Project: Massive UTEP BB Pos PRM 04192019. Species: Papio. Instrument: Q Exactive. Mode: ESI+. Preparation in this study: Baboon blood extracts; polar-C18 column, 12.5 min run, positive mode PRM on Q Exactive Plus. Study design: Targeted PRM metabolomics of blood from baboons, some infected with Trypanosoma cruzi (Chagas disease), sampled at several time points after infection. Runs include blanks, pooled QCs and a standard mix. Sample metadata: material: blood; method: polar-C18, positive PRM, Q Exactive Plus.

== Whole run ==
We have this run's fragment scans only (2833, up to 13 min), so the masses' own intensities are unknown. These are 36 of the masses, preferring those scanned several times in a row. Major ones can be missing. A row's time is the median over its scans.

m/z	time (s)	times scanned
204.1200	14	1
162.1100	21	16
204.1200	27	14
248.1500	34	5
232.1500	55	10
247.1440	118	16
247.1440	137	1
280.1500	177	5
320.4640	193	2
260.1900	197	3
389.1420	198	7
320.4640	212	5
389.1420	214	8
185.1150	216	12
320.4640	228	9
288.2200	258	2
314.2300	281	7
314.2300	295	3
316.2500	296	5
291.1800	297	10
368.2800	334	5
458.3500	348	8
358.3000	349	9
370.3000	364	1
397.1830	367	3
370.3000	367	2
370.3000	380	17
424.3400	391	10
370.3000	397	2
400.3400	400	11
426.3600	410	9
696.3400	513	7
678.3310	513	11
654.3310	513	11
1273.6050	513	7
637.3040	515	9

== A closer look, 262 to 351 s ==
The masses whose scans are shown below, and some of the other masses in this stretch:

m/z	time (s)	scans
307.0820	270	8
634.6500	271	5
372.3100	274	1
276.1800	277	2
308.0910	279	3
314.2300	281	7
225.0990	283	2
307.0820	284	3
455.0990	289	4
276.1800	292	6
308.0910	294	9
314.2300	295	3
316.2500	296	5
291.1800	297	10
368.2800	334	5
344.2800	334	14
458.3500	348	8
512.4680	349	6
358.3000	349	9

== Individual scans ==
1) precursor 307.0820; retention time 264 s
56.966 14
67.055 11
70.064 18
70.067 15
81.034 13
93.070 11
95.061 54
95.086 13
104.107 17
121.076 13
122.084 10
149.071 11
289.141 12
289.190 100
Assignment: Best ion formula, uncertain: C16H11N4O3+. A better scan would help confirm this.

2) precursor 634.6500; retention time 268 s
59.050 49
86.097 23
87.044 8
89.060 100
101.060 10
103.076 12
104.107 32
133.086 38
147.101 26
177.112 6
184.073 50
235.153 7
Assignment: Small ions: 104.107 C5H14NO+, 89.060 C4H9O2+, 87.044 C4H7O2+, 86.097 C5H12N+, 59.050 C3H7O+. Possible markers: 104.107 (choline), 89.060 (polyethylene glycol unit).

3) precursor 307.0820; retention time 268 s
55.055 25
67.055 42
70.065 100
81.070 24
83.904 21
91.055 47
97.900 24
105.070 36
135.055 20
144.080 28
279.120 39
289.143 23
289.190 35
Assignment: Best ion formula, uncertain: C16H11N4O3+. The call may need more than this one scan.

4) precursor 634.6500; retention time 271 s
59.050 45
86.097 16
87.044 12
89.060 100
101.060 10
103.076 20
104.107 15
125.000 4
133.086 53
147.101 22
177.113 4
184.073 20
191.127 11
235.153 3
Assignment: Small ions: 104.107 C5H14NO+, 89.060 C4H9O2+, 87.044 C4H7O2+, 86.097 C5H12N+, 59.050 C3H7O+. Possible markers: 89.060 (polyethylene glycol unit).

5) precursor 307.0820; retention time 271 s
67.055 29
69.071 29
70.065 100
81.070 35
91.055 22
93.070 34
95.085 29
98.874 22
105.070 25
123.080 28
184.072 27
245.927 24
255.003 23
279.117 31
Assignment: Best ion formula, uncertain: C16H11N4O3+. The call may need more than this one scan.

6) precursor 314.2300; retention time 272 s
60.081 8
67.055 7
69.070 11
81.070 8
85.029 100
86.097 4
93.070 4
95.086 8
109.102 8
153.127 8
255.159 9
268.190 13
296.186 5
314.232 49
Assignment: Best ion formula, uncertain: C17H32NO4+.
Annotated peaks:
  60.081 C3H10N+
  67.055 C5H7+
  69.070 C5H9+
  81.070 C6H9+
  85.029 C4H5O2+
  86.097 C5H12N+
  93.070 C7H9+
  95.086 C7H11+
  109.102 C8H13+
  153.127 C10H17O+
  255.159 C14H23O4+ (C3H9N lost)
  268.190 C15H26NO3+ (C2H6O lost)
  314.232 precursor

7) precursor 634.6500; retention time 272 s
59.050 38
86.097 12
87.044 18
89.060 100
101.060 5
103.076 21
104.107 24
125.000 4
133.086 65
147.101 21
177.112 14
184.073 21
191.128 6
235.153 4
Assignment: Small ions: 104.107 C5H14NO+, 89.060 C4H9O2+, 87.044 C4H7O2+, 86.097 C5H12N+, 59.050 C3H7O+. Possible markers: 104.107 (choline), 89.060 (polyethylene glycol unit).

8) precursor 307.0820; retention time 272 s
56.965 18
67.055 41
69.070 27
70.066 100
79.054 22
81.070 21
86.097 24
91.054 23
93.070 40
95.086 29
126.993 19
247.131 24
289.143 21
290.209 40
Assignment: Best ion formula, uncertain: C16H11N4O3+. The call may need more than this one scan.

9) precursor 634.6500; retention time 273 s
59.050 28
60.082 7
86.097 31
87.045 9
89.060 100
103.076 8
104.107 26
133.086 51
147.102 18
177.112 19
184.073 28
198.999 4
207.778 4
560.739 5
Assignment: Small ions: 104.107 C5H14NO+, 89.060 C4H9O2+, 87.045 C4H7O2+, 86.097 C5H12N+, 60.082 C3H10N+, 59.050 C3H7O+. Possible markers: 104.107 (choline), 89.060 (polyethylene glycol unit).

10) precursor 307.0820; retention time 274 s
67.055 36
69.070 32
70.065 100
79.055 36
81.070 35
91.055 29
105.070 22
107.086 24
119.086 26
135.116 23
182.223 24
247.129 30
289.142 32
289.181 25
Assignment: Best ion formula, uncertain: C16H11N4O3+. The call may need more than this one scan.

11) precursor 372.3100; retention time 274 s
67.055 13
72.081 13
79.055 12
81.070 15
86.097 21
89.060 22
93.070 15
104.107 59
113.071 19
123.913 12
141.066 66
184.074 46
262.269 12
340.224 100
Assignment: Small ions: 113.071 C5H9N2O+, 104.107 C5H14NO+, 93.070 C7H9+, 89.060 C4H9O2+, 86.097 C5H12N+, 81.070 C6H9+, 79.055 C6H7+, 72.081 C4H10N+, 67.055 C5H7+. Possible markers: 104.107 (choline), 89.060 (polyethylene glycol unit).

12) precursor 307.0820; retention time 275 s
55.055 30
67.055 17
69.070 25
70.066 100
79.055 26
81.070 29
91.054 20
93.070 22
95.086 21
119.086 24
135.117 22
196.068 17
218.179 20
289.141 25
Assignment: Best ion formula, uncertain: C16H11N4O3+. The call may need more than this one scan.

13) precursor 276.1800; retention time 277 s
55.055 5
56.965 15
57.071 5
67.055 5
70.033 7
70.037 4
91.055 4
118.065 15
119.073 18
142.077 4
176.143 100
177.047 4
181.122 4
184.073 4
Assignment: Best ion formula, uncertain: C13H26NO5+. A better scan would help confirm this.
Annotated peaks:
  55.055 C4H7+
  57.071 C4H9+
  67.055 C5H7+
  118.065 C8H8N+
  176.143 C12H18N+

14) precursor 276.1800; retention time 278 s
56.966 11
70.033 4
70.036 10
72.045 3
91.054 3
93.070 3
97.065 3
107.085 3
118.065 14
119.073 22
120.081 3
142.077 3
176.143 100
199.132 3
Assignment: Best ion formula, uncertain: C13H26NO5+. A better scan would help confirm this.
Annotated peaks:
  118.065 C8H8N+
  176.143 C12H18N+

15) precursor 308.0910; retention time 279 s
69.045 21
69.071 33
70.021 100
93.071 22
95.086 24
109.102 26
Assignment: Small ions: 109.102 C8H13+, 95.086 C7H11+, 93.071 C7H9+, 69.071 C5H9+, 69.045 C3H5N2+.

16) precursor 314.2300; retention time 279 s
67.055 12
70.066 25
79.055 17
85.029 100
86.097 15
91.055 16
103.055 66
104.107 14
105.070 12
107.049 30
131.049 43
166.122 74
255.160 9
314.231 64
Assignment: Best ion formula, uncertain: C17H32NO4+. A better scan would help confirm this.
Annotated peaks:
  67.055 C5H7+
  70.066 C4H8N+
  79.055 C6H7+
  85.029 C4H5O2+
  86.097 C5H12N+
  91.055 C7H7+
  103.055 C8H7+
  104.107 C5H14NO+
  105.070 C8H9+
  107.049 C7H7O+
  131.049 C9H7O+
  166.122 C10H16NO+
  255.160 C14H23O4+ (C3H9N lost)
  314.231 precursor

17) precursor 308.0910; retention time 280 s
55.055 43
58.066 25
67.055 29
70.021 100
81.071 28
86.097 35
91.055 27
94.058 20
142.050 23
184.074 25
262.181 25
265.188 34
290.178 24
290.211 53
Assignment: Small ions: 142.050 C6H8NO3+, 91.055 C7H7+, 86.097 C5H12N+, 81.071 C6H9+, 67.055 C5H7+, 58.066 C3H8N+, 55.055 C4H7+. Possible markers: 91.055 (benzyl or tropylium).

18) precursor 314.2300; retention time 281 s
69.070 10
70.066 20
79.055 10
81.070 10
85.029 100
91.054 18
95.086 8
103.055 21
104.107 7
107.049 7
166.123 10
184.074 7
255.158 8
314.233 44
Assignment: Best ion formula, uncertain: C17H32NO4+. A better scan would help confirm this.
Annotated peaks:
  69.070 C5H9+
  70.066 C4H8N+
  79.055 C6H7+
  81.070 C6H9+
  85.029 C4H5O2+
  91.054 C7H7+
  95.086 C7H11+
  103.055 C8H7+
  104.107 C5H14NO+
  107.049 C7H7O+
  166.123 C10H16NO+
  255.158 C14H23O4+ (C3H9N lost)
  314.233 precursor

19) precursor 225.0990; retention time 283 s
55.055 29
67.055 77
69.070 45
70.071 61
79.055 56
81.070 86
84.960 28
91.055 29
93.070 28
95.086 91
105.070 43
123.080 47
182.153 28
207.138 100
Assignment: Small ions: 105.070 C8H9+, 95.086 C7H11+, 93.070 C7H9+, 91.055 C7H7+, 81.070 C6H9+, 79.055 C6H7+, 69.070 C5H9+, 67.055 C5H7+, 55.055 C4H7+. Possible markers: 91.055 (benzyl or tropylium).

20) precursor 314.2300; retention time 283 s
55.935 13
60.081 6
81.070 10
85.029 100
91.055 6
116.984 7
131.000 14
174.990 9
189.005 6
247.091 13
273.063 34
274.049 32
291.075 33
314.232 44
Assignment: Best ion formula, uncertain: C17H32NO4+.

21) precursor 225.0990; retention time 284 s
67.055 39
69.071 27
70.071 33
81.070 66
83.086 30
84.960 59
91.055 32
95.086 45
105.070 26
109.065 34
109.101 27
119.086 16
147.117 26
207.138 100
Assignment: Small ions: 119.086 C9H11+, 109.101 C8H13+, 105.070 C8H9+, 95.086 C7H11+, 91.055 C7H7+, 83.086 C6H11+, 81.070 C6H9+, 69.071 C5H9+, 67.055 C5H7+. Possible markers: 91.055 (benzyl or tropylium).

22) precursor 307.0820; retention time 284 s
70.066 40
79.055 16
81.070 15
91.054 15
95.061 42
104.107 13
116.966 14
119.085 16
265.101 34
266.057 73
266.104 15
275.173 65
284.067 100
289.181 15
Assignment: Best ion formula, uncertain: C16H11N4O3+. The call may need more than this one scan.

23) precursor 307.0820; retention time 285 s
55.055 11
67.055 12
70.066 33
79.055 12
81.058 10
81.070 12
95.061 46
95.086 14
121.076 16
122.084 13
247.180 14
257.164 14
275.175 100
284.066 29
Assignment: Best ion formula, uncertain: C16H11N4O3+. The call may need more than this one scan.

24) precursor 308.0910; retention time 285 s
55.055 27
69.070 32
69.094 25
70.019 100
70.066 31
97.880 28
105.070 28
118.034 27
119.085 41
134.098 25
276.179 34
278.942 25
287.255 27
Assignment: Small ions: 105.070 C8H9+, 70.066 C4H8N+, 69.070 C5H9+, 55.055 C4H7+. Possible markers: 70.066 (proline immonium).

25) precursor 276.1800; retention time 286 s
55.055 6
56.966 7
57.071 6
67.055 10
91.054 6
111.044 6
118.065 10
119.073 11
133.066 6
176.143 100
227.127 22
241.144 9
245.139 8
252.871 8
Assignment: Best ion formula, uncertain: C13H26NO5+. A better scan would help confirm this.
Annotated peaks:
  55.055 C4H7+
  57.071 C4H9+
  67.055 C5H7+
  91.054 C7H7+
  111.044 C6H7O2+
  118.065 C8H8N+
  133.066 C9H9O+
  176.143 C12H18N+
  227.127 C12H19O4+
  241.144 C13H21O4+ (H2O + NH3 lost)
  245.139 C12H21O5+ (CH5N lost)

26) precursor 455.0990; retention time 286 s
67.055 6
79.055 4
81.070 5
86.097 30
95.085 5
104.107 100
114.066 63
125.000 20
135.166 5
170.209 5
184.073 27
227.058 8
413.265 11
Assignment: Small ions: 104.107 C5H14NO+, 86.097 C5H12N+, 81.070 C6H9+, 67.055 C5H7+. Possible markers: 104.107 (choline).

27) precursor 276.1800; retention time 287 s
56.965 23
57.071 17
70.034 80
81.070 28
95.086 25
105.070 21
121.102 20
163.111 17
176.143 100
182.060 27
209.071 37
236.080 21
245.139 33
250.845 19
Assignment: Best ion formula, uncertain: C13H26NO5+. A better scan would help confirm this.
Annotated peaks:
  57.071 C4H9+
  81.070 C6H9+
  95.086 C7H11+
  105.070 C8H9+
  121.102 C9H13+
  163.111 C11H15O+
  176.143 C12H18N+
  245.139 C12H21O5+ (CH5N lost)

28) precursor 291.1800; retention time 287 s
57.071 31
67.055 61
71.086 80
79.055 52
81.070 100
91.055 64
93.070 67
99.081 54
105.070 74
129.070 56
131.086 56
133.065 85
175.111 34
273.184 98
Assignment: C14H27O6+; most likely C14H26O6 as [M+H]+. No structure assigned. A better scan would help confirm this.
Possible structures for C14H26O6 [M+H]+ (probability):
  0.38 6-[2-(2-butoxyethoxy)ethoxy]-6-oxohexanoic acid, CCCCOCCOCCOC(=O)CCCCC(=O)O
  0.62 not listed
Annotated peaks:
  57.071 C4H9+
  67.055 C5H7+
  71.086 C5H11+
  79.055 C6H7+
  81.070 C6H9+
  91.055 C7H7+
  93.070 C7H9+
  99.081 C6H11O+
  105.070 C8H9+
  129.070 C10H9+
  131.086 C10H11+
  133.065 C9H9O+
  175.111 C12H15O+

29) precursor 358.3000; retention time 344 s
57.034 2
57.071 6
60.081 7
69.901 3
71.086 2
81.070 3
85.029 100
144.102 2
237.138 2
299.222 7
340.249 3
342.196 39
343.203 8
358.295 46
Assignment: Small ions: 85.029 C4H5O2+, 60.081 C3H10N+, 57.071 C4H9+. Possible markers: 85.029 (the acylcarnitine marker).

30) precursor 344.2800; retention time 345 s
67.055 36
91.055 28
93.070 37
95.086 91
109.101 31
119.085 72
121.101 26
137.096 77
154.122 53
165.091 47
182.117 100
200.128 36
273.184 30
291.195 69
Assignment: Best ion formula, uncertain: C19H38NO4+.
Annotated peaks:
  67.055 C5H7+
  91.055 C7H7+
  93.070 C7H9+
  95.086 C7H11+
  109.101 C8H13+
  119.085 C9H11+
  121.101 C9H13+
  137.096 C9H13O+
  154.122 C9H16NO+
  165.091 C10H13O2+
  182.117 C10H16NO2+
  200.128 C10H18NO3+

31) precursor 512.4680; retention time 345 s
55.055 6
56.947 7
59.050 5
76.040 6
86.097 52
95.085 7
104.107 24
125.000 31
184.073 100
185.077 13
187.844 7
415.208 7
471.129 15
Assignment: Small ions: 104.107 C5H14NO+, 86.097 C5H12N+, 76.040 C2H6NO2+, 59.050 C3H7O+, 55.055 C4H7+. Possible markers: 104.107 (choline).

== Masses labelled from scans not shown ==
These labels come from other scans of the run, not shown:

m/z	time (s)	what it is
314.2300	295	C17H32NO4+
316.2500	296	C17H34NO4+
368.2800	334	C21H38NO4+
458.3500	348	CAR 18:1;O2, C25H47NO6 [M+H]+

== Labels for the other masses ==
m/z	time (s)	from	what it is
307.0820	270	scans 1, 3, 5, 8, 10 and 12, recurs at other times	tentatively C16H11N4O3+ (perhaps background, or a peak's tail)
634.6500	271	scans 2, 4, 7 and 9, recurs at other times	unknown (perhaps background, or a peak's tail)
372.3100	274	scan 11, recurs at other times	unknown (perhaps background, or a peak's tail)
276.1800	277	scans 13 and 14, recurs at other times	tentatively C13H26NO5+ (perhaps background, or a peak's tail)
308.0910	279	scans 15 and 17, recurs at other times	unknown (perhaps background, or a peak's tail)
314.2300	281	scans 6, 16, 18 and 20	tentatively C17H32NO4+
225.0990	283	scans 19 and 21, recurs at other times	unknown (perhaps background, or a peak's tail)
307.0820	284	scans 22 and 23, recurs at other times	tentatively C16H11N4O3+ (perhaps background, or a peak's tail)
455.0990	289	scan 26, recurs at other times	unknown (perhaps background, or a peak's tail)
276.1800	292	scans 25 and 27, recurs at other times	tentatively C13H26NO5+ (perhaps background, or a peak's tail)
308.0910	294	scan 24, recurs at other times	unknown (perhaps background, or a peak's tail)
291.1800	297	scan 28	probably C14H26O6 [M+H]+
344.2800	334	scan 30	tentatively C19H38NO4+
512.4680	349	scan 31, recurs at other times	unknown (perhaps background, or a peak's tail)
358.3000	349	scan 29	unknown